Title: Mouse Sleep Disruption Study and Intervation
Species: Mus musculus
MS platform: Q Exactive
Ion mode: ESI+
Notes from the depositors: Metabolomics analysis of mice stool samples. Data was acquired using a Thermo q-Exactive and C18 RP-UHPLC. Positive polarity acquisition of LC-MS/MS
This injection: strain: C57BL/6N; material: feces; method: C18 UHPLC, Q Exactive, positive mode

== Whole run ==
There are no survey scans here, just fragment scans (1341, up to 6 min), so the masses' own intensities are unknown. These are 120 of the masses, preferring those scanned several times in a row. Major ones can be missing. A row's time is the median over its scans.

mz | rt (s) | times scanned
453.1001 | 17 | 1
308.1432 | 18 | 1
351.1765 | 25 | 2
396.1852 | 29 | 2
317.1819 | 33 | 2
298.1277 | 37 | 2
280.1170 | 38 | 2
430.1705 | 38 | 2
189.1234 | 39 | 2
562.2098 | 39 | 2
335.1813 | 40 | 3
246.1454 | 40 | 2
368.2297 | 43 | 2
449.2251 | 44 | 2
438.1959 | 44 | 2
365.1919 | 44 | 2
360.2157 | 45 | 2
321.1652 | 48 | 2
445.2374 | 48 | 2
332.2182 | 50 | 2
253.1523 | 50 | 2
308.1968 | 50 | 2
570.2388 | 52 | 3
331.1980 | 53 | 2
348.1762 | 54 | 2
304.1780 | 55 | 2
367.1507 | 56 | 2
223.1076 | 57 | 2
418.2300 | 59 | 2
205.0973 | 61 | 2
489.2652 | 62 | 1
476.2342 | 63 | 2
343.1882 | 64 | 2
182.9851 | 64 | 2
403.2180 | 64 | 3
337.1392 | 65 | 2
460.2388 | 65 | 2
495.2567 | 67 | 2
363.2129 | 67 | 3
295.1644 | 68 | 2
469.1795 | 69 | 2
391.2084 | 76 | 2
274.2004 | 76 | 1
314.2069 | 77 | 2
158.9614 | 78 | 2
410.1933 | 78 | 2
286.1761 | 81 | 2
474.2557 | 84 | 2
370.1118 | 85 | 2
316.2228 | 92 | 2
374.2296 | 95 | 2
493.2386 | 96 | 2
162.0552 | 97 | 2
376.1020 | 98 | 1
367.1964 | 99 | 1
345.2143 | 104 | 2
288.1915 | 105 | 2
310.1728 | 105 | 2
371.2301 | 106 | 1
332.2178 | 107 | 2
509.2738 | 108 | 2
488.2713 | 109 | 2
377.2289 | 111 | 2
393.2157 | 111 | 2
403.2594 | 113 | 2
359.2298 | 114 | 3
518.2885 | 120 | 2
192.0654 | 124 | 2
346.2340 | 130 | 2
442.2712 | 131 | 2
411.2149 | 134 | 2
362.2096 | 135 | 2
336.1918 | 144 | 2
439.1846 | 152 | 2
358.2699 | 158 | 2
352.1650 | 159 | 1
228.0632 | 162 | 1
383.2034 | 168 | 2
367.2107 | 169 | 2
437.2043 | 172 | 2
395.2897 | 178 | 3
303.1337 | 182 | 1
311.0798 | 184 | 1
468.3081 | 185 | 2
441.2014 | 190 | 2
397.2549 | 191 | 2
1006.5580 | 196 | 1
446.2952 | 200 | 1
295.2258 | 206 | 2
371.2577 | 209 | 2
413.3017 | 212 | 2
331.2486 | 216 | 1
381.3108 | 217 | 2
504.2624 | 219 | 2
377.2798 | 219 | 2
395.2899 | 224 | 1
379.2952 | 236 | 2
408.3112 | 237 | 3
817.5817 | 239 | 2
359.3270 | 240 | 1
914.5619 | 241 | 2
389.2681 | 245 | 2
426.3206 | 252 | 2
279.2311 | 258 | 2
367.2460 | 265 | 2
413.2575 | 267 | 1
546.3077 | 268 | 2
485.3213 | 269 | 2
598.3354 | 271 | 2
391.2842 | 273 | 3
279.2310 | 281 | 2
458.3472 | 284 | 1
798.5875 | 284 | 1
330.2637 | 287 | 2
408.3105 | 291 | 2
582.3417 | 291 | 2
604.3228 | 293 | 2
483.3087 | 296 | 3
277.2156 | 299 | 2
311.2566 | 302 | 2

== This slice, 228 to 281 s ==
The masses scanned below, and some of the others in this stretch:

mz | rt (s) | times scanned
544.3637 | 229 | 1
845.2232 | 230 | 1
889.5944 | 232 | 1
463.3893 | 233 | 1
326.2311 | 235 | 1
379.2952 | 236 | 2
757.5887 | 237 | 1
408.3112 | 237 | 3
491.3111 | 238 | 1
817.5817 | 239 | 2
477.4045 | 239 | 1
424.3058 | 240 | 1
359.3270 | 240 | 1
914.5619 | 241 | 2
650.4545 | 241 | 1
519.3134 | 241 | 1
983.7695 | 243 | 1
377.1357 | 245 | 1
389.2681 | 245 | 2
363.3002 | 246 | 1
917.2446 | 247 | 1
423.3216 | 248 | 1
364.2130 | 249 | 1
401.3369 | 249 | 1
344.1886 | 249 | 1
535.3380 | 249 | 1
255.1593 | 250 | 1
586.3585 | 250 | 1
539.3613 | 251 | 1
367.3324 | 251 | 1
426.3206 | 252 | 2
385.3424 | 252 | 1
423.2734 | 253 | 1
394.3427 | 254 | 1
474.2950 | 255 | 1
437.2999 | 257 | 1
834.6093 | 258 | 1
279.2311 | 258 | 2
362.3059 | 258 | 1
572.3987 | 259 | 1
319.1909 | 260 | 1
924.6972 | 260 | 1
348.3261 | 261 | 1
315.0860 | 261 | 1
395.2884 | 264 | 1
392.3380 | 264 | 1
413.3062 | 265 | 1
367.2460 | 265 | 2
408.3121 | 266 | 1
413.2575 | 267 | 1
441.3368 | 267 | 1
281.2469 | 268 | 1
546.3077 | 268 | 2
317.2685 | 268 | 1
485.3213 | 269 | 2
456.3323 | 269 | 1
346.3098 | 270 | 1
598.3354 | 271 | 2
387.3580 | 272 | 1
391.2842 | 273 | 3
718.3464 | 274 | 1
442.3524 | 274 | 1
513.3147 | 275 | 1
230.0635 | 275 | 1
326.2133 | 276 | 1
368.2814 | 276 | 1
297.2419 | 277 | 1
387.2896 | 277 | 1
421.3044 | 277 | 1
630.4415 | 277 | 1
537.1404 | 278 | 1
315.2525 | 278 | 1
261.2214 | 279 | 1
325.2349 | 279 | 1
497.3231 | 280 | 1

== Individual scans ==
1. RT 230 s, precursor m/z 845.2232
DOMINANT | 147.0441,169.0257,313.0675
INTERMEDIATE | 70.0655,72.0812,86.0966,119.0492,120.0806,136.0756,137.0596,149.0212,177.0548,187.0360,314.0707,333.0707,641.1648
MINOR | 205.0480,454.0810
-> Low-mass fragments fit 86.0966 C5H12N+, 72.0812 C4H10N+, 70.0655 C4H8N+.

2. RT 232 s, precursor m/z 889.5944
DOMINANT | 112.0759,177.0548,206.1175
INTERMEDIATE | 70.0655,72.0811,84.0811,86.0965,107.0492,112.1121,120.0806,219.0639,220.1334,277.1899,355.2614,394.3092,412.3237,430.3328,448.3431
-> Low-mass fragments fit 112.1121 C7H14N+, 112.0759 C6H10NO+, 86.0965 C5H12N+, 84.0811 C5H10N+, 72.0811 C4H10N+, 70.0655 C4H8N+.

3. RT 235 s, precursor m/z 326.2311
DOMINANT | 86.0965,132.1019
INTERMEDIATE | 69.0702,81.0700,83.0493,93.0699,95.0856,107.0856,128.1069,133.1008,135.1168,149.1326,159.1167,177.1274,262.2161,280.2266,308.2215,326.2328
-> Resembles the [M+H]+ spectrum of JA-L-Ile (CCC=CCC1C(=O)CCC1CC(=O)NC(C(=O)O)C(C)CC, m/z 324.2169); the precursor differs by +H2. That gives C18H31NO4 ([M+H]+). Treat the relationship as a lead only.
Assigned peaks: 326.2328 C18H32NO4+ precursor | 308.2215 C18H30NO3+ (H2O lost) | 280.2266 C17H30NO2+ (CH2O2 lost) | 262.2161 C17H28NO+ (CH2O2 + H2O lost) | 177.1274 C12H17O+ | 149.1326 C11H17+ | 135.1168 C10H15+ | 133.1008 C10H13+ | 132.1019 C6H14NO2+ | 128.1069 C7H14NO+ | 107.0856 C8H11+ | 95.0856 C7H11+ | 93.0699 C7H9+ | 86.0965 C5H12N+ | 83.0493 C5H7O+ | 81.0700 C6H9+ | 69.0702 C5H9+

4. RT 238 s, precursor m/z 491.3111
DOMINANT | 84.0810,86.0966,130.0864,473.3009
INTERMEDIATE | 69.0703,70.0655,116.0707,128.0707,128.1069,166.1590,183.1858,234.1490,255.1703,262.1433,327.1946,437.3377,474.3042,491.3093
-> Ion formula C27H43N2O6+; adduct and structure open.
Assigned peaks: 491.3093 C27H43N2O6+ precursor | 473.3009 C27H41N2O5+ (H2O lost) | 327.1946 C21H27O3+ | 262.1433 C15H20NO3+ | 255.1703 C13H23N2O3+ | 234.1490 C14H20NO2+ | 183.1858 C11H23N2+ | 166.1590 C11H20N+ | 130.0864 C6H12NO2+ | 128.1069 C7H14NO+ | 128.0707 C6H10NO2+ | 116.0707 C5H10NO2+ | 86.0966 C5H12N+ | 84.0810 C5H10N+ | 70.0655 C4H8N+ | 69.0703 C5H9+

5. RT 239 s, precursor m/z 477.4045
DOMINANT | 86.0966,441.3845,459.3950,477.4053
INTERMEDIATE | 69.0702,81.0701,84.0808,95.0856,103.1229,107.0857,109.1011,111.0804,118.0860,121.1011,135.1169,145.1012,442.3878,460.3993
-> C29H53N2O3+; most likely C29H52N2O3 as [M+H]+. No structure assigned. Class: Steroids and steroid derivatives.
Candidates for C29H52N2O3 [M+H]+, with the chance of each: CC(CCC(=O)NCCCCCN)C1CCC2C3CC(O)C4CC(O)CCC4(C)C3CCC12C (in silico): 0.19 | not listed: 0.81
Assigned peaks: 477.4053 C29H53N2O3+ precursor | 459.3950 C29H51N2O2+ (H2O lost) | 441.3845 C29H49N2O+ (2 H2O lost) | 145.1012 C11H13+ | 135.1169 C10H15+ | 121.1011 C9H13+ | 118.0860 C5H12NO2+ | 111.0804 C7H11O+ | 109.1011 C8H13+ | 107.0857 C8H11+ | 103.1229 C5H15N2+ | 95.0856 C7H11+ | 86.0966 C5H12N+ | 84.0808 C5H10N+ | 81.0701 C6H9+ | 69.0702 C5H9+

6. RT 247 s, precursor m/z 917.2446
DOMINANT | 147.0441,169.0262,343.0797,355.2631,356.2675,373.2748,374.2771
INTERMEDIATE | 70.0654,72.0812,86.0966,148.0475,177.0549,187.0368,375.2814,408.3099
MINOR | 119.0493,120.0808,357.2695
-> Low-mass fragments fit 86.0966 C5H12N+, 72.0812 C4H10N+, 70.0654 C4H8N+.

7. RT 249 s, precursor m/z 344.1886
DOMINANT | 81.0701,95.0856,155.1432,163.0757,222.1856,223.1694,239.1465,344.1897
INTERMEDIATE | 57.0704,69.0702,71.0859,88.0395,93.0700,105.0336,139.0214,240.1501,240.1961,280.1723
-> C17H30NO4S+; most likely C17H29NO4S as [M+H]+. No structure assigned. Class: Carboxylic acids and derivatives.
Assigned peaks: 344.1897 C17H30NO4S+ precursor | 280.1723 C16H26NOS+ (CH2O2 + H2O lost) | 240.1961 C14H26NO2+ | 239.1465 C14H23OS+ | 223.1694 C14H23O2+ | 222.1856 C14H24NO+ | 163.0757 C10H11O2+ | 155.1432 C10H19O+ | 139.0214 C7H7OS+ | 105.0336 C7H5O+ | 95.0856 C7H11+ | 93.0700 C7H9+ | 88.0395 C3H6NO2+ | 81.0701 C6H9+ | 71.0859 C5H11+ | 69.0702 C5H9+ | 57.0704 C4H9+

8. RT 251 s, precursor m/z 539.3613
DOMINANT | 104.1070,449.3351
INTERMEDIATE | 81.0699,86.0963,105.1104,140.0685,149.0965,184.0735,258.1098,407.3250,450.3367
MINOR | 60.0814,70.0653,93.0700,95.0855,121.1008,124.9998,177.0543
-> Low-mass fragments fit 149.0965 C10H13O+, 104.1070 C5H14NO+, 86.0963 C5H12N+, 81.0699 C6H9+.

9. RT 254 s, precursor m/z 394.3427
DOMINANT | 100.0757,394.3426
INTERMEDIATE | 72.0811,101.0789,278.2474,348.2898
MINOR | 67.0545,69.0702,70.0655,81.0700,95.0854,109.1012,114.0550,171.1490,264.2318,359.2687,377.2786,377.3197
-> C23H44N3O2+; most likely C23H43N3O2 as [M+H]+. No structure assigned.
Candidates for C23H43N3O2 [M+H]+, with the chance of each: CCCCCC=CCC=CCCCC(=O)NCCCCNCCCNC(C)=O (in silico): 0.15 | not listed: 0.85
Assigned peaks: 394.3426 C23H44N3O2+ precursor | 348.2898 C22H38NO2+ (CH6N2 lost) | 278.2474 C18H32NO+ | 264.2318 C17H30NO+ | 171.1490 C9H19N2O+ | 100.0757 C5H10NO+ | 72.0811 C4H10N+

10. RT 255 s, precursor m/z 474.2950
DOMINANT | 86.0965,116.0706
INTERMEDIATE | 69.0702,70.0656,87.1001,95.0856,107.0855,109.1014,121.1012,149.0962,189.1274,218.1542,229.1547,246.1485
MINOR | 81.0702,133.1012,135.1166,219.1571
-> Ion formula C26H40N3O5+; adduct and structure open. Class: Carboxylic acids and derivatives.
Assigned peaks: 246.1485 C15H20NO2+ | 229.1547 C11H21N2O3+ | 218.1542 C14H20NO+ | 189.1274 C13H17O+ | 149.0962 C10H13O+ | 133.1012 C10H13+ | 121.1012 C9H13+ | 116.0706 C5H10NO2+ | 109.1014 C8H13+ | 107.0855 C8H11+ | 95.0856 C7H11+ | 86.0965 C5H12N+ | 81.0702 C6H9+ | 70.0656 C4H8N+ | 69.0702 C5H9+

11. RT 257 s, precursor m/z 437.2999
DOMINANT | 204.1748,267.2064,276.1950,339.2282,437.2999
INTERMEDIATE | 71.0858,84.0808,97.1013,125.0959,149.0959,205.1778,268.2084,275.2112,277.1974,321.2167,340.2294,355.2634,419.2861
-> Best ion formula, uncertain: C24H41N2O5+.
Assigned peaks: 437.2999 C24H41N2O5+ precursor | 339.2282 C18H31N2O4+ (C6H10O lost) | 321.2167 C18H29N2O3+ | 276.1950 C17H26NO2+ | 275.2112 C17H27N2O+ | 267.2064 C15H27N2O2+ | 204.1748 C14H22N+ | 149.0959 C10H13O+ | 125.0959 C8H13O+ | 97.1013 C7H13+ | 84.0808 C5H10N+ | 71.0858 C5H11+

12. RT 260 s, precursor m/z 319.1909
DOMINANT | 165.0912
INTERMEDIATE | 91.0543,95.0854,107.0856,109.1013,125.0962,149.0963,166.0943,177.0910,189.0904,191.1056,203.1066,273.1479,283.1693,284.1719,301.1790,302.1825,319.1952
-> Ion formula C19H27O4+; adduct and structure open.
Assigned peaks: 301.1790 C19H25O3+ (H2O lost) | 283.1693 C19H23O2+ (2 H2O lost) | 273.1479 C17H21O3+ (C2H6O lost) | 203.1066 C13H15O2+ | 191.1056 C12H15O2+ | 189.0904 C12H13O2+ | 177.0910 C11H13O2+ | 165.0912 C10H13O2+ | 149.0963 C10H13O+ | 125.0962 C8H13O+ | 109.1013 C8H13+ | 107.0856 C8H11+ | 95.0854 C7H11+ | 91.0543 C7H7+

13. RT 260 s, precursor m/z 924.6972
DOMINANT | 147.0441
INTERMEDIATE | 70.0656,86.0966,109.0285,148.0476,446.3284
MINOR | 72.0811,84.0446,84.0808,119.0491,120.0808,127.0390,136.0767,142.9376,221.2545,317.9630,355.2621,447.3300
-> Low-mass fragments fit 86.0966 C5H12N+, 70.0656 C4H8N+.

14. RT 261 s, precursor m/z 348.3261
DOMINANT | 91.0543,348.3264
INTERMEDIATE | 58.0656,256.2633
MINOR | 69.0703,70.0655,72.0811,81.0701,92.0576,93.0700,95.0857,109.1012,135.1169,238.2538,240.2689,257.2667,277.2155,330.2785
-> Ion formula C23H42NO+; adduct and structure open. Class: Benzene and substituted derivatives.
Assigned peaks: 348.3264 C23H42NO+ precursor | 256.2633 C16H34NO+ (C7H8 lost) | 91.0543 C7H7+ | 72.0811 C4H10N+ | 58.0656 C3H8N+

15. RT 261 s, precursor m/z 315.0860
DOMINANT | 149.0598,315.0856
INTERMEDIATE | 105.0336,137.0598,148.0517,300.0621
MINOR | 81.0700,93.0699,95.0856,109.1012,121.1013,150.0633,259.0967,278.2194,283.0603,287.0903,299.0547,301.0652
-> C17H15O6+; most likely C17H14O6 as [M+H]+. No structure assigned.
Candidates for C17H14O6 [M+H]+, with the chance of each: COc1ccc(C=C2Oc3c(ccc(O)c3O)C2=O)c(OC)c1: 0.06 | COc1ccc(C=C2Oc3cc(O)cc(O)c3C2=O)c(OC)c1: 0.05 | not listed: 0.89
Assigned peaks: 315.0856 C17H15O6+ precursor | 300.0621 C16H12O6+• | 299.0547 C16H11O6+ (CH4 lost) | 287.0903 C16H15O5+ (CO lost) | 283.0603 C16H11O5+ (CH4O lost) | 259.0967 C15H15O4+ (C2O2 lost) | 149.0598 C9H9O2+ | 148.0517 C9H8O2+• | 137.0598 C8H9O2+ | 105.0336 C7H5O+ | 81.0700 C6H9+

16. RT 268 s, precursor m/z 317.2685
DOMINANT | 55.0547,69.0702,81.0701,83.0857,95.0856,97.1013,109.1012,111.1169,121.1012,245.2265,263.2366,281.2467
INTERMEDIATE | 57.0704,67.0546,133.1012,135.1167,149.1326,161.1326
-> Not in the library, but it fragments like FA 18:1;O2 offset by +2.0157 = +H2. That gives C18H36O4 ([M+H]+). The formula is firmer than the structure.
Assigned peaks: 281.2467 C18H33O2+ (2 H2O lost) | 263.2366 C18H31O+ (3 H2O lost) | 161.1326 C12H17+ | 149.1326 C11H17+ | 135.1167 C10H15+ | 133.1012 C10H13+ | 121.1012 C9H13+ | 111.1169 C8H15+ | 109.1012 C8H13+ | 97.1013 C7H13+ | 95.0856 C7H11+ | 83.0857 C6H11+ | 81.0701 C6H9+ | 69.0702 C5H9+ | 67.0546 C5H7+ | 57.0704 C4H9+ | 55.0547 C4H7+

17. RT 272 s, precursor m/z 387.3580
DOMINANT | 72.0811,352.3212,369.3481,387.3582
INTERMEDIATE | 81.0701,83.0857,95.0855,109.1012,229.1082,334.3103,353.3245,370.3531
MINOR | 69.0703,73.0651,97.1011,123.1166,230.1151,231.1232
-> C22H47N2O3+; most likely C22H46N2O3 as [M+H]+. No structure assigned.
Candidates for C22H46N2O3 [M+H]+, with the chance of each: CCCCCCCCC(O)C(O)CCCCCCCC(=O)NCCCCN (in silico): 0.11 | not listed: 0.89
Assigned peaks: 387.3582 C22H47N2O3+ precursor | 369.3481 C22H45N2O2+ (H2O lost) | 352.3212 C22H42NO2+ (H2O + NH3 lost) | 334.3103 C22H40NO+ (2 H2O + NH3 lost) | 123.1166 C9H15+ | 109.1012 C8H13+ | 97.1011 C7H13+ | 95.0855 C7H11+ | 83.0857 C6H11+ | 81.0701 C6H9+ | 73.0651 C4H9O+ | 72.0811 C4H10N+ | 69.0703 C5H9+

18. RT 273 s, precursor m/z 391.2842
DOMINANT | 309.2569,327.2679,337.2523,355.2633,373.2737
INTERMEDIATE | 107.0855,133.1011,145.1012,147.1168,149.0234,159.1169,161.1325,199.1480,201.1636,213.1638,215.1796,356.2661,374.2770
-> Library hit: 12-Ketolithocholic acid; C24H38O4; [M+H]+; CC(CCC(=O)O)C1CCC2C3CCC4CC(O)CCC4(C)C3CC(=O)C12C. Compound class: Lipids and lipid-like molecules / Steroids and steroid derivatives.
Assigned peaks: 373.2737 C24H37O3+ (H2O lost) | 355.2633 C24H35O2+ (2 H2O lost) | 337.2523 C24H33O+ (3 H2O lost) | 327.2679 C23H35O+ (CH2O2 + H2O lost) | 309.2569 C23H33+ | 215.1796 C16H23+ | 213.1638 C16H21+ | 201.1636 C15H21+ | 199.1480 C15H19+ | 161.1325 C12H17+ | 159.1169 C12H15+ | 147.1168 C11H15+ | 145.1012 C11H13+ | 133.1011 C10H13+ | 107.0855 C8H11+

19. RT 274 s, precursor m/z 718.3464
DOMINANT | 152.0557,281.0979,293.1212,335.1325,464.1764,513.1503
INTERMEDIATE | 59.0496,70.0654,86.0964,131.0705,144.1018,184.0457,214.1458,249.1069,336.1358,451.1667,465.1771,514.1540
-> Low-mass fragments fit 131.0705 C6H11O3+, 86.0964 C5H12N+, 70.0654 C4H8N+, 59.0496 C3H7O+.

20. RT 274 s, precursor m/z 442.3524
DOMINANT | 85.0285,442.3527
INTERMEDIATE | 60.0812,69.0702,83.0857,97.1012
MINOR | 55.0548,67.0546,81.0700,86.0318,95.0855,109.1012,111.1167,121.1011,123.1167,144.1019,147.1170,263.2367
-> CAR 18:1;O, C25H47NO5, [M+H]+; acylcarnitine by its class-specific fragments.
Assigned peaks: 442.3527 C25H48NO5+ precursor | 144.1019 C7H14NO2+ | 97.1012 C7H13+ | 95.0855 C7H11+ | 85.0285 C4H5O2+ | 83.0857 C6H11+ | 69.0702 C5H9+ | 60.0812 C3H10N+

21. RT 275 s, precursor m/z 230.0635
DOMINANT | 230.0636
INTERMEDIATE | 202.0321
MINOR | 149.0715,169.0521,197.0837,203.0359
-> C13H12NOS+; most likely C13H11NOS as [M+H]+. No structure assigned.
Candidates for C13H11NOS [M+H]+, with the chance of each: CCN1C(=O)c2cccc3c(S)ccc1c23 (in silico): 0.13 | not listed: 0.87
Assigned peaks: 230.0636 C13H12NOS+ precursor | 202.0321 C11H8NOS+ (C2H4 lost) | 197.0837 C13H11NO+•

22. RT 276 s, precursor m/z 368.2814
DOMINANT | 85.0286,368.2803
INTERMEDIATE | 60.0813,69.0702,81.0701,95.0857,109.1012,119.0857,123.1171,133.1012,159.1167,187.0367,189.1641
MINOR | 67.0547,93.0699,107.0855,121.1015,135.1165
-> Ion formula C21H38NO4+; adduct and structure open. Class: Fatty Acyls.
Assigned peaks: 368.2803 C21H38NO4+ precursor | 189.1641 C14H21+ | 159.1167 C12H15+ | 135.1165 C10H15+ | 133.1012 C10H13+ | 123.1171 C9H15+ | 121.1015 C9H13+ | 119.0857 C9H11+ | 109.1012 C8H13+ | 107.0855 C8H11+ | 95.0857 C7H11+ | 93.0699 C7H9+ | 85.0286 C4H5O2+ | 81.0701 C6H9+ | 69.0702 C5H9+ | 67.0547 C5H7+ | 60.0813 C3H10N+

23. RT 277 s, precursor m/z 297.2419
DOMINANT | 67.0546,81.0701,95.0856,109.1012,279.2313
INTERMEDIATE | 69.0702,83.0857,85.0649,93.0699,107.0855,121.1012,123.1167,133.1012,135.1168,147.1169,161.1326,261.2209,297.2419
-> Ion formula C18H33O3+; adduct and structure open.
Assigned peaks: 297.2419 C18H33O3+ precursor | 279.2313 C18H31O2+ (H2O lost) | 261.2209 C18H29O+ (2 H2O lost) | 161.1326 C12H17+ | 147.1169 C11H15+ | 135.1168 C10H15+ | 133.1012 C10H13+ | 123.1167 C9H15+ | 121.1012 C9H13+ | 109.1012 C8H13+ | 107.0855 C8H11+ | 95.0856 C7H11+ | 93.0699 C7H9+ | 85.0649 C5H9O+ | 83.0857 C6H11+ | 81.0701 C6H9+ | 69.0702 C5H9+ | 67.0546 C5H7+

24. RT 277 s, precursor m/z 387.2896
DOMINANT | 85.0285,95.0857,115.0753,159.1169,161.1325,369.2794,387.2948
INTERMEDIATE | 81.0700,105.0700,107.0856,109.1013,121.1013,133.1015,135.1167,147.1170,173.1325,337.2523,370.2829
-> Ion formula C25H39O3+; adduct and structure open. Class: Steroids and steroid derivatives.
Assigned peaks: 369.2794 C25H37O2+ (H2O lost) | 337.2523 C24H33O+ | 173.1325 C13H17+ | 161.1325 C12H17+ | 159.1169 C12H15+ | 147.1170 C11H15+ | 135.1167 C10H15+ | 133.1015 C10H13+ | 121.1013 C9H13+ | 115.0753 C6H11O2+ | 109.1013 C8H13+ | 107.0856 C8H11+ | 105.0700 C8H9+ | 95.0857 C7H11+ | 85.0285 C4H5O2+ | 81.0700 C6H9+

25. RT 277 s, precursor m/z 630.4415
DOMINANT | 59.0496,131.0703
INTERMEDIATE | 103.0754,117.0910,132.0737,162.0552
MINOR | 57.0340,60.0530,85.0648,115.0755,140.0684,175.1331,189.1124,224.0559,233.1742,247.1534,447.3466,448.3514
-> C30H64NO12+; most likely C30H60O12 as [M+NH4]+. No structure assigned.
Candidates for C30H60O12 [M+NH4]+, with the chance of each: CC(O)COC(C)COC(C)COC(C)COC(C)COC(C)COC(C)COC(C)COC(C)COC(C)C(=O)O (in silico): 0.11 | CC(O)COC(C)COC(C)COC(C)COC(C)COC(C)COC(C)COC(C)COC(C)COCCC(=O)O: 0.04 | not listed: 0.85
Assigned peaks: 189.1124 C9H17O4+ | 175.1331 C9H19O3+ | 162.0552 C9H8NO2+ | 131.0703 C6H11O3+ | 117.0910 C6H13O2+ | 103.0754 C5H11O2+ | 59.0496 C3H7O+

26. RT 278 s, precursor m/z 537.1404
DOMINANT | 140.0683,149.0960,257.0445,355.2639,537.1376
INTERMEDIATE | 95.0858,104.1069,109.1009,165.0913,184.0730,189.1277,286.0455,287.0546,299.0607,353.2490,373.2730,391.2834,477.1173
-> Low-mass fragments fit 109.1009 C8H13+, 104.1069 C5H14NO+, 95.0858 C7H11+.

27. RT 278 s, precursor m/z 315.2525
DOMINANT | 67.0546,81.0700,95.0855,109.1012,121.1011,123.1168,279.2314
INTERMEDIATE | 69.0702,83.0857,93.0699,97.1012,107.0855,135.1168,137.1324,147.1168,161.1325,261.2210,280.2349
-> C18H35O4+; most likely C18H34O4 as [M+H]+. No structure assigned.
Candidates for C18H34O4 [M+H]+, with the chance of each: 18-hydroxy-(9,10)-epoxy-octadecanoate, O=C(O)CCCCCCCC1OC1CCCCCCCCO: 0.10 | not listed: 0.90
Assigned peaks: 279.2314 C18H31O2+ (2 H2O lost) | 261.2210 C18H29O+ (3 H2O lost) | 161.1325 C12H17+ | 147.1168 C11H15+ | 137.1324 C10H17+ | 135.1168 C10H15+ | 123.1168 C9H15+ | 121.1011 C9H13+ | 109.1012 C8H13+ | 107.0855 C8H11+ | 97.1012 C7H13+ | 95.0855 C7H11+ | 93.0699 C7H9+ | 83.0857 C6H11+ | 81.0700 C6H9+ | 69.0702 C5H9+ | 67.0546 C5H7+

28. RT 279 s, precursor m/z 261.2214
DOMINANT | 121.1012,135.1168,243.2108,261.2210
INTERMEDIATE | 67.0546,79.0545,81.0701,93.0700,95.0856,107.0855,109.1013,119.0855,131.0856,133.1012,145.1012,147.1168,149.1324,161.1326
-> Ion formula C18H29O+; adduct and structure open. Class: Fatty Acyls.
Assigned peaks: 261.2210 C18H29O+ precursor | 243.2108 C18H27+ (H2O lost) | 161.1326 C12H17+ | 149.1324 C11H17+ | 147.1168 C11H15+ | 145.1012 C11H13+ | 135.1168 C10H15+ | 133.1012 C10H13+ | 131.0856 C10H11+ | 121.1012 C9H13+ | 119.0855 C9H11+ | 109.1013 C8H13+ | 107.0855 C8H11+ | 95.0856 C7H11+ | 93.0700 C7H9+ | 81.0701 C6H9+ | 79.0545 C6H7+ | 67.0546 C5H7+

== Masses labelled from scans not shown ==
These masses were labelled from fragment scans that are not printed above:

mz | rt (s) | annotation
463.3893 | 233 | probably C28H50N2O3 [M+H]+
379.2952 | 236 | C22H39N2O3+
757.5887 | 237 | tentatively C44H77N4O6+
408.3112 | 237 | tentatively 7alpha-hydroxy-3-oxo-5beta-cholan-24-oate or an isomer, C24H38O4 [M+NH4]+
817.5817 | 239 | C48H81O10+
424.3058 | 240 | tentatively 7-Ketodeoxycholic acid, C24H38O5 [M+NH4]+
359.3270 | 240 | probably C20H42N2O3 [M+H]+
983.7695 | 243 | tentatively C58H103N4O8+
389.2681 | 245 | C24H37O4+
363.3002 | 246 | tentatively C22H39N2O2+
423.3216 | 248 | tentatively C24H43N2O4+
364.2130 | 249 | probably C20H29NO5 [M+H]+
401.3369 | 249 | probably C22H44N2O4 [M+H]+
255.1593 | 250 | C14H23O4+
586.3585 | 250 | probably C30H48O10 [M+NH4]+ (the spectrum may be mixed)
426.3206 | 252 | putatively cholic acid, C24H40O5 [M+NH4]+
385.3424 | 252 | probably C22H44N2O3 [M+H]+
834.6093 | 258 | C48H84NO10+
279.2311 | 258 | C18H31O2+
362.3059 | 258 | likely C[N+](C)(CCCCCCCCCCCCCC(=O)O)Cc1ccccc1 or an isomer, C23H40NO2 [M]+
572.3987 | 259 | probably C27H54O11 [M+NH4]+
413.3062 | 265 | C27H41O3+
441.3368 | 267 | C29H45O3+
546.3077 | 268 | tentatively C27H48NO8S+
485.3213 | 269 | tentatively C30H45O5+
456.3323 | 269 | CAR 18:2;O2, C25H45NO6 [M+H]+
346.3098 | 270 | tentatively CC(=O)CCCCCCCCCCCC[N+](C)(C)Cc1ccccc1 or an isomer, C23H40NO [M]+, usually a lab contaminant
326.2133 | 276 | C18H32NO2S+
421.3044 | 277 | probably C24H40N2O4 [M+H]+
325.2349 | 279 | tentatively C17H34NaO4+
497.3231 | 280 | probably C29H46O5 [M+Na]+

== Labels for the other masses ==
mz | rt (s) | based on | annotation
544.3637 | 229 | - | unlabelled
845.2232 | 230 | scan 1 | unlabelled
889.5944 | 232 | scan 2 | unlabelled
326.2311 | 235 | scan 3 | probably C18H31NO4 [M+H]+
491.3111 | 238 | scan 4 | C27H43N2O6+
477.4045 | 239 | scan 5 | probably C29H52N2O3 [M+H]+
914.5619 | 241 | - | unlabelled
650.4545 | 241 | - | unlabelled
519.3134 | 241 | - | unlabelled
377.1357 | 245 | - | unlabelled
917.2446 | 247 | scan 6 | unlabelled
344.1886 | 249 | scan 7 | probably C17H29NO4S [M+H]+
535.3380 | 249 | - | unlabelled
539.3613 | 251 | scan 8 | unlabelled
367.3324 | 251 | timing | probably [M+H-H2O]+ of the molecule that gives 385.3424 (C22H44N2O3)
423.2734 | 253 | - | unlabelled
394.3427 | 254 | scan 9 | probably C23H43N3O2 [M+H]+
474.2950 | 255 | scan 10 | C26H40N3O5+
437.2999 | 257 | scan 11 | tentatively C24H41N2O5+
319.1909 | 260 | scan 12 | C19H27O4+
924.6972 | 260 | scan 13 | unlabelled
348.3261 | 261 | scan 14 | C23H42NO+
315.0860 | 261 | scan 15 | probably C17H14O6 [M+H]+
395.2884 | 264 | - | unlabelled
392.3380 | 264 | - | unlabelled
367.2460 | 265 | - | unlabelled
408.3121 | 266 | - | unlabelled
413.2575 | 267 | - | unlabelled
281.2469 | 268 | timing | probably [M+H-2H2O]+ of the molecule that gives 317.2685 (C18H36O4)
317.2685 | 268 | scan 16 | probably C18H36O4 [M+H]+
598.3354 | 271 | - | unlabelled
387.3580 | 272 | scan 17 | probably C22H46N2O3 [M+H]+
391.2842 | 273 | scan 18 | putatively 12-Ketolithocholic acid, C24H38O4 [M+H]+
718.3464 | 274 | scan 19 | unlabelled
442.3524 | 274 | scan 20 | CAR 18:1;O, C25H47NO5 [M+H]+
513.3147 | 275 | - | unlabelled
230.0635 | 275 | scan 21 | probably C13H11NOS [M+H]+
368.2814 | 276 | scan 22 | C21H38NO4+
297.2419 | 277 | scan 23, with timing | probably [M+H-H2O]+ of the molecule that gives 315.2525 (C18H34O4)
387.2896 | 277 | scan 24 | C25H39O3+
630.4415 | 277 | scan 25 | probably C30H60O12 [M+NH4]+
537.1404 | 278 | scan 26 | unlabelled
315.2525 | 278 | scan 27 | probably C18H34O4 [M+H]+
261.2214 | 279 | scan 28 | C18H29O+

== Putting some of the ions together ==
- At 252 s, 2 masses probably come from one molecule, C22H44N2O3: 385.3424 [M+H]+ and 367.3324 [M+H-H2O]+.
- At 268 s, 2 masses probably come from one molecule, C18H36O4: 317.2685 [M+H]+ and 281.2469 [M+H-2H2O]+.
- At 278 s, 2 masses probably come from one molecule, C18H34O4: 315.2525 [M+H]+ and 297.2419 [M+H-H2O]+.